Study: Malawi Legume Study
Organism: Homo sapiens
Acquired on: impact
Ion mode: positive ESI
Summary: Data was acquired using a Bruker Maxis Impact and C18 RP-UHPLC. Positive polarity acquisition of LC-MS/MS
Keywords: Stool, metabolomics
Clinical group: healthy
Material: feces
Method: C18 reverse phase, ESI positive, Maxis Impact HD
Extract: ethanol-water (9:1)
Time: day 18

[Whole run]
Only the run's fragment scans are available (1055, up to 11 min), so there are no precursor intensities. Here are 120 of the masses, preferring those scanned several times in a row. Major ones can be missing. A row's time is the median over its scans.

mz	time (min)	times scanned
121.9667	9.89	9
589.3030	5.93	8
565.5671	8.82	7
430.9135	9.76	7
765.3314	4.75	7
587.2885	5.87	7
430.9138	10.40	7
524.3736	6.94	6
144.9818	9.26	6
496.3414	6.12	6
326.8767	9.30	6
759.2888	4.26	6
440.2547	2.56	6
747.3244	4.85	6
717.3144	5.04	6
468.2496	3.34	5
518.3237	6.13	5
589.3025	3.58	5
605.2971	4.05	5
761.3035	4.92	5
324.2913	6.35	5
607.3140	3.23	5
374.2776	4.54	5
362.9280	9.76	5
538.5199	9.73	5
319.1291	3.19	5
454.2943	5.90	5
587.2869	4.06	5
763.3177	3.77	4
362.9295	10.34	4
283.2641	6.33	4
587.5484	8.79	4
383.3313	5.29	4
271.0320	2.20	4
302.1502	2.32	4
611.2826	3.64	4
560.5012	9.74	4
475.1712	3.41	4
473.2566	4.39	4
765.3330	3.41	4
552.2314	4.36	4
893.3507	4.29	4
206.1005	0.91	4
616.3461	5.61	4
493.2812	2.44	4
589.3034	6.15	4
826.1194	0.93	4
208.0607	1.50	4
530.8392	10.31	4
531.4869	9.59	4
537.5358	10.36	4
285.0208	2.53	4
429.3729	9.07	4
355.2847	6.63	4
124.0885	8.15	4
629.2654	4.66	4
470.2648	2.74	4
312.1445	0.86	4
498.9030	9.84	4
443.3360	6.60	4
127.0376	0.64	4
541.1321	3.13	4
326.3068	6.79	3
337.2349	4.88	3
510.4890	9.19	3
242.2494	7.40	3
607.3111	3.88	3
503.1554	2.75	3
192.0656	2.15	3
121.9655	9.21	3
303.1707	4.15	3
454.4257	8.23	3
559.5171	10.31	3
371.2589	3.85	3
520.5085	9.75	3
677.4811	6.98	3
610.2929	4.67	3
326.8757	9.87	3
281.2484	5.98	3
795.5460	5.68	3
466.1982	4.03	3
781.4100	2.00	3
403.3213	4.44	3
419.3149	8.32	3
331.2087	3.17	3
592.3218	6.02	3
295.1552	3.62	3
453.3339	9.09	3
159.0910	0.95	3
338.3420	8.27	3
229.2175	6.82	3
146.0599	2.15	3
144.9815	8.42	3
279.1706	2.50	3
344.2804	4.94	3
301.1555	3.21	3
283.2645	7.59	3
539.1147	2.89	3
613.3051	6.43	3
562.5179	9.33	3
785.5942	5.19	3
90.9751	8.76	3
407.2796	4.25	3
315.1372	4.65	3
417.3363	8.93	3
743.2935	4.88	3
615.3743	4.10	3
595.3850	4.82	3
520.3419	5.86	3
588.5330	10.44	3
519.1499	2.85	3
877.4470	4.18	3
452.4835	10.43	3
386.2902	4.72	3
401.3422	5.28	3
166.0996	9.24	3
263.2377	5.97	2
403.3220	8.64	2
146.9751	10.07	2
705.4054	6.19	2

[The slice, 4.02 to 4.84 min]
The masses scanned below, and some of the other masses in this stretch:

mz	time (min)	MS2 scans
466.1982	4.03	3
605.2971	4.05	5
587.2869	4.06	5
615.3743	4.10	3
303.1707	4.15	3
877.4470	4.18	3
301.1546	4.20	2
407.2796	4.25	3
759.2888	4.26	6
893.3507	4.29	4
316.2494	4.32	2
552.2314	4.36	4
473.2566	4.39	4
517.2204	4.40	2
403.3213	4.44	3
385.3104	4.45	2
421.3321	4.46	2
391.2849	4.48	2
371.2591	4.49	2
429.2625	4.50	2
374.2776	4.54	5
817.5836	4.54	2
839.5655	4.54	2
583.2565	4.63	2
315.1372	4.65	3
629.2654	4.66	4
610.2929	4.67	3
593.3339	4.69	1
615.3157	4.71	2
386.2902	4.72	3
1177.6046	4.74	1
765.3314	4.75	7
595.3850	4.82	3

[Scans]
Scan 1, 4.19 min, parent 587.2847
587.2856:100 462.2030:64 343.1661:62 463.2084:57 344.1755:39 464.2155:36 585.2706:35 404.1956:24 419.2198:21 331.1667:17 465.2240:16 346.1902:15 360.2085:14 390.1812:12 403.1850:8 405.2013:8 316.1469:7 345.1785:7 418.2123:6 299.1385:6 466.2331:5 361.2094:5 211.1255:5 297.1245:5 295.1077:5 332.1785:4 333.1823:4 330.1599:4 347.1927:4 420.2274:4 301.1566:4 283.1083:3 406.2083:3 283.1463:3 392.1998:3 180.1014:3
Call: Fragment formulas: 463.2084 C28H31O6+, 343.1661 C19H23N2O4+. Ion C33H39N4O6+, likely [M+H]+ of C33H38N4O6; structure open. Estimated probability 0.97. Likely class: Tetrapyrroles and derivatives.

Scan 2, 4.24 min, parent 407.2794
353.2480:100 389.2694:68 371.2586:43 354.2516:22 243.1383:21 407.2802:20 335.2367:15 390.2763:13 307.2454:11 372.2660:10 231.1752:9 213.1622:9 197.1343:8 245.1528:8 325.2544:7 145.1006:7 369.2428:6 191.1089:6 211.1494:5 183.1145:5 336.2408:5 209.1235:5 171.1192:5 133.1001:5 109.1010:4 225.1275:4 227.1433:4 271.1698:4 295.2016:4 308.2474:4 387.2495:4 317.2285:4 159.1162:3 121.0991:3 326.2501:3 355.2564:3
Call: Losses: H2O (water) to 389.2694, H4O2 (two waters) to 371.2586. Tentative: 3-alpha-7-beta-12-keto (C24H38O5, [M+H]+), CC(CCC(=O)O)C1CCC2C3C(O)CC4CC(O)CCC4(C)C3CC(=O)C12C, or a close isomer. The isomer 7-Ketodeoxycholic acid (CC(CCC(=O)O)C1CCC2C3C(=O)CC4CC(O)CCC4(C)C3CC(O)C12C) fits about as well. (Lipids and lipid-like molecules / Steroids and steroid derivatives)

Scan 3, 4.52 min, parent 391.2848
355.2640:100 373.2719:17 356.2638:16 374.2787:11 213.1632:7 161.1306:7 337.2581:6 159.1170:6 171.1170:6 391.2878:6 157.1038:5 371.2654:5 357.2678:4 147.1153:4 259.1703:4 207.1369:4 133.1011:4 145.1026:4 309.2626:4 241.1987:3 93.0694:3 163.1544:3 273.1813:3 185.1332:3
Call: Fragments: 373.2719 C24H37O3+, 355.2640 C24H35O2+, 213.1632 C16H21+, 159.1170 C12H15+. Ion formula C24H39O4+; adduct and structure open. Estimated probability 1.00. Likely class: Steroids and steroid derivatives.

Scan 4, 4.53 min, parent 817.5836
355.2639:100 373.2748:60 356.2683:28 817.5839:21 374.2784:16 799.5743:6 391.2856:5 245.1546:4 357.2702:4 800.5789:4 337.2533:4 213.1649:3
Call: Fragments: 799.5743 C48H79O9+, 373.2748 C24H37O3+, 355.2639 C24H35O2+. Ion formula C48H81O10+; adduct and structure open. Estimated probability 1.00. Likely class: Steroids and steroid derivatives.

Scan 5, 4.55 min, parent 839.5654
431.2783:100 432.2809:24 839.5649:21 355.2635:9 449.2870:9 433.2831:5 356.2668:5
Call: Ion formula C48H80NaO10+; adduct and structure open. Estimated probability 1.00. Likely class: Steroids and steroid derivatives.

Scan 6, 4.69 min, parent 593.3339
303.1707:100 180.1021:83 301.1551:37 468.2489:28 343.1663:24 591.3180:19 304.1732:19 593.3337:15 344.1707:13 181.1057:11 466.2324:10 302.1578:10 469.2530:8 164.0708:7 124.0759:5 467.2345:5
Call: Fragments: 303.1707 C17H23N2O3+, 180.1021 C10H14NO2+. Ion C33H45N4O6+, likely [M+H]+ of C33H44N4O6; structure open. Estimated probability 0.99. Likely class: Tetrapyrroles and derivatives.
Candidates for C33H44N4O6 [M+H]+, with the chance of each:
  Urobilinogen, CCC1=C(C)C(Cc2[nH]c(Cc3[nH]c(CC4NC(=O)C(C)=C4CC)c(C)c3CCC(=O)O)c(CCC(=O)O)c2C)NC1=O: 47%
  CCC1=C(C)C(Cc2[nH]c(Cc3[nH]c(CC4NC(=O)C(CC)=C4C)c(C)c3CCC(=O)O)c(CCC(=O)O)c2C)NC1=O: 14%
  not listed: 39%

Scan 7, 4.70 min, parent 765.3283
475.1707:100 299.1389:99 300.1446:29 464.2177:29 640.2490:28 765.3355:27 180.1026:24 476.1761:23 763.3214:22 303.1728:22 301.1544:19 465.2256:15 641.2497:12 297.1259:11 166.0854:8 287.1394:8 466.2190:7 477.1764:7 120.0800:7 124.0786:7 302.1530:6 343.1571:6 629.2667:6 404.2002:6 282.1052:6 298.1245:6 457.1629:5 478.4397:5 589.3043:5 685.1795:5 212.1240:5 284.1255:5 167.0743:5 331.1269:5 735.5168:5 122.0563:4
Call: Fragment formulas: 640.2490 C32H38N3O11+, 464.2177 C26H30N3O5+, 299.1389 C17H19N2O3+, 180.1026 C10H14NO2+. Ion C39H49N4O12+, likely [M+H]+ of C39H48N4O12; structure open. Estimated probability 0.73. Likely class: Tetrapyrroles and derivatives.

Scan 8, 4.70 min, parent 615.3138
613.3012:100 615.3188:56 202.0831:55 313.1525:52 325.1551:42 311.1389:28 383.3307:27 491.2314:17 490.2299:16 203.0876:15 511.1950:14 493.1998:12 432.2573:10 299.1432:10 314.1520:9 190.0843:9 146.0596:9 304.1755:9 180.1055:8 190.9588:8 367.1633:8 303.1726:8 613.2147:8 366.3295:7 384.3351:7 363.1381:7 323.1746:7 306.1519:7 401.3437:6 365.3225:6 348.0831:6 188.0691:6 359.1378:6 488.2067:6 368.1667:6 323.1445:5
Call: Elutes with scan 6, and together they fit one molecule, C33H44N4O6, as [M+H]+ there and [M+Na]+ here. That would make the ion C33H44N4NaO6+.
Candidates for C33H44N4O6 [M+Na]+, with the chance of each:
  Urobilinogen, CCC1=C(C)C(Cc2[nH]c(Cc3[nH]c(CC4NC(=O)C(C)=C4CC)c(C)c3CCC(=O)O)c(CCC(=O)O)c2C)NC1=O: 29%
  not listed: 71%

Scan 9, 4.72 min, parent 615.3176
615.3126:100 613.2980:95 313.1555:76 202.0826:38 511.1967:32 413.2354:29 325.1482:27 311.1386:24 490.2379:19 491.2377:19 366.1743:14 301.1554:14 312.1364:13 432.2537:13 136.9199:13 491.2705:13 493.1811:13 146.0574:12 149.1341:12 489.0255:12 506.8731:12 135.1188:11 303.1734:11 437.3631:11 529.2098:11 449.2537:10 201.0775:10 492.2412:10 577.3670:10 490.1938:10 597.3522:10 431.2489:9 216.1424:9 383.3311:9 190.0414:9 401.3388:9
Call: Elutes with scan 6, and together they fit one molecule, C33H44N4O6, as [M+H]+ there and [M+Na]+ here. That would make the ion C33H44N4NaO6+.
Candidates for C33H44N4O6 [M+Na]+, with the chance of each:
  Urobilinogen, CCC1=C(C)C(Cc2[nH]c(Cc3[nH]c(CC4NC(=O)C(C)=C4CC)c(C)c3CCC(=O)O)c(CCC(=O)O)c2C)NC1=O: 29%
  not listed: 71%

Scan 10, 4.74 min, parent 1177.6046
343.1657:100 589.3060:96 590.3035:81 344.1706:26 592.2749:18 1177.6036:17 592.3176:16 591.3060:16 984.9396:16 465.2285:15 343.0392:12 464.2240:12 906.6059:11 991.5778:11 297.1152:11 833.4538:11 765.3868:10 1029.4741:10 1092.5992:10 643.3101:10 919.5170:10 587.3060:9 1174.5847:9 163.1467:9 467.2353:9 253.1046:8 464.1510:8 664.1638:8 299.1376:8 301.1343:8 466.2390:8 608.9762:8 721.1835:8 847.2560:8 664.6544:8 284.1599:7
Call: Ion formula C66H81N8O12+; adduct and structure open. Another ion of the same compound would help confirm this.

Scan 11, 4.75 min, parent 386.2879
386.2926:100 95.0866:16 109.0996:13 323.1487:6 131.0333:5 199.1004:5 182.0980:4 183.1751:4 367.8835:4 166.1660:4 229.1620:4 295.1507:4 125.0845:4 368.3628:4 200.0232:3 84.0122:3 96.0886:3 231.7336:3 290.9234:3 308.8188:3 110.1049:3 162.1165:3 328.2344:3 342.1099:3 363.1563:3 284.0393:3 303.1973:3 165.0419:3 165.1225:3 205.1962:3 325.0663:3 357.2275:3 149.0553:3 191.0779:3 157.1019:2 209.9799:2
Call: Ion formula probably C21H40NO5+. A better scan would help confirm this.

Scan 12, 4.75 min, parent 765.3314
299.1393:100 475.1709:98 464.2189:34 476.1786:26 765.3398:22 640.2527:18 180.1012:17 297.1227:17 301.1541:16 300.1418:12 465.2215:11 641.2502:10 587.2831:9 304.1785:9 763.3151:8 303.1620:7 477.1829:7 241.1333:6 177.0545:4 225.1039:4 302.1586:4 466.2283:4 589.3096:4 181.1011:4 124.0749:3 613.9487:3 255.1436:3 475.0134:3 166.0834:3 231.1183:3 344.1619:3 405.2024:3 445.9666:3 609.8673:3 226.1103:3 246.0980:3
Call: Fragments: 301.1541 C17H21N2O3+, 299.1393 C17H19N2O3+, 297.1227 C17H17N2O3+, 180.1012 C10H14NO2+. Ion C39H49N4O12+, likely [M+H]+ of C39H48N4O12; structure open. Estimated probability 0.74. Likely class: Tetrapyrroles and derivatives.

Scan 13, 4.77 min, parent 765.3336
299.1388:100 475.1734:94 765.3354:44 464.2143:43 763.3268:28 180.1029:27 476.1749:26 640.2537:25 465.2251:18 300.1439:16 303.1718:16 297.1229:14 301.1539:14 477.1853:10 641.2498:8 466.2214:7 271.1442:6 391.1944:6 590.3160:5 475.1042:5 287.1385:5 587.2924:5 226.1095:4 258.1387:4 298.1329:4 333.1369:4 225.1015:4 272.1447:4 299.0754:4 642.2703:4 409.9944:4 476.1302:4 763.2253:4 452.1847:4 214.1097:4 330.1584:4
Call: Peaks explained: 464.2143 C20H34NO11+, 303.1718 C17H23N2O3+, 301.1539 C17H21N2O3+, 299.1388 C17H19N2O3+, 297.1229 C17H17N2O3+, 180.1029 C10H14NO2+. Ion C39H49N4O12+, likely [M+H]+ of C39H48N4O12; structure open. Estimated probability 0.74. Likely class: Tetrapyrroles and derivatives.

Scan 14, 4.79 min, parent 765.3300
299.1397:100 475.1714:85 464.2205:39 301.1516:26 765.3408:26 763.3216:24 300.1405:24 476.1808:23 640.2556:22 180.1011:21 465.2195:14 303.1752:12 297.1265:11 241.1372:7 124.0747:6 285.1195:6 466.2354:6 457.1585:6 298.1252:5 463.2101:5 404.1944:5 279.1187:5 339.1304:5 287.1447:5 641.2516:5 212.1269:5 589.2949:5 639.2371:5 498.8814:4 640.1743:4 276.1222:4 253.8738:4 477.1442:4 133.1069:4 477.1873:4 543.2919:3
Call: Fragment formulas: 475.1714 C23H27N2O9+, 299.1397 C17H19N2O3+. Ion C39H49N4O12+, likely [M+H]+ of C39H48N4O12; structure open. Estimated probability 0.74. Likely class: Tetrapyrroles and derivatives.

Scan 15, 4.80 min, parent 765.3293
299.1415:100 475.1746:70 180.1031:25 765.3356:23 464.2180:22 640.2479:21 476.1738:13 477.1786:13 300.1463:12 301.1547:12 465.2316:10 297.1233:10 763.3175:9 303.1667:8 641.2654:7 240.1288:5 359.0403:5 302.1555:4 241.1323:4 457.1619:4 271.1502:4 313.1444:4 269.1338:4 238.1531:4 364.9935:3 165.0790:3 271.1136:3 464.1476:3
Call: Peaks explained: 640.2479 C32H38N3O11+, 464.2180 C26H30N3O5+, 303.1667 C12H23N4O5+, 301.1547 C17H21N2O3+, 297.1233 C17H17N2O3+, 180.1031 C10H14NO2+. Ion C39H49N4O12+, likely [M+H]+ of C39H48N4O12; structure open. Estimated probability 0.74. Likely class: Tetrapyrroles and derivatives.

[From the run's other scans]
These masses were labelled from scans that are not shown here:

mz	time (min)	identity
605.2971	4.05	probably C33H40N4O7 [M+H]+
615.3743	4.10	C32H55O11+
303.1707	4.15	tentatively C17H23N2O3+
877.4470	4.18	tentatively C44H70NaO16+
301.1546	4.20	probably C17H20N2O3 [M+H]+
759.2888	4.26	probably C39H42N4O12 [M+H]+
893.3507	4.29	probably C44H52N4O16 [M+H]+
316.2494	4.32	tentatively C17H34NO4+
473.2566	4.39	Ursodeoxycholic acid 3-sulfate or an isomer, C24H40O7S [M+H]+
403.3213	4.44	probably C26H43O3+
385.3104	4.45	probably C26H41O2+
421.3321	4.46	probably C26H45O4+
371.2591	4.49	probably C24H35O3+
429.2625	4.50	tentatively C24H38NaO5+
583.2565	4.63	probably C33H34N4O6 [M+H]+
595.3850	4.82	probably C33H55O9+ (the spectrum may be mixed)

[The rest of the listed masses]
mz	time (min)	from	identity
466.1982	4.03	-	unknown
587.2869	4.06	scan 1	probably C33H38N4O6 [M+H]+
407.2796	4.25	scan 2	tentatively 3-alpha-7-beta-12-keto or an isomer, C24H38O5 [M+H]+
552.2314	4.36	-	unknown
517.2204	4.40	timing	probably [M+2Na-H]+ of the molecule that gives 473.2566 (Ursodeoxycholic acid 3-sulfate or an isomer)
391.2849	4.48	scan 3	C24H39O4+
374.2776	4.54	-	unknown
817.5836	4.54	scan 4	C48H81O10+
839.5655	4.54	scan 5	C48H80NaO10+
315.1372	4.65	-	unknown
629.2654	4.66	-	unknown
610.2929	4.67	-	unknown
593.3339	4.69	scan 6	probably C33H44N4O6 [M+H]+
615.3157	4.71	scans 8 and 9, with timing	probably [M+Na]+ of the molecule that gives 593.3339 (C33H44N4O6)
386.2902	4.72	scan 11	tentatively C21H40NO5+
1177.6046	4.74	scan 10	probably C66H81N8O12+
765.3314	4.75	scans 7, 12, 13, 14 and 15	probably C39H48N4O12 [M+H]+

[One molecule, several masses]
- At 4.39 min, 2 masses probably come from one molecule, Ursodeoxycholic acid 3-sulfate or an isomer (C24H40O7S): 473.2566 [M+H]+ and 517.2204 [M+2Na-H]+.
- At 4.69 min, 2 masses probably come from one molecule, C33H44N4O6: 593.3339 [M+H]+ and 615.3157 [M+Na]+.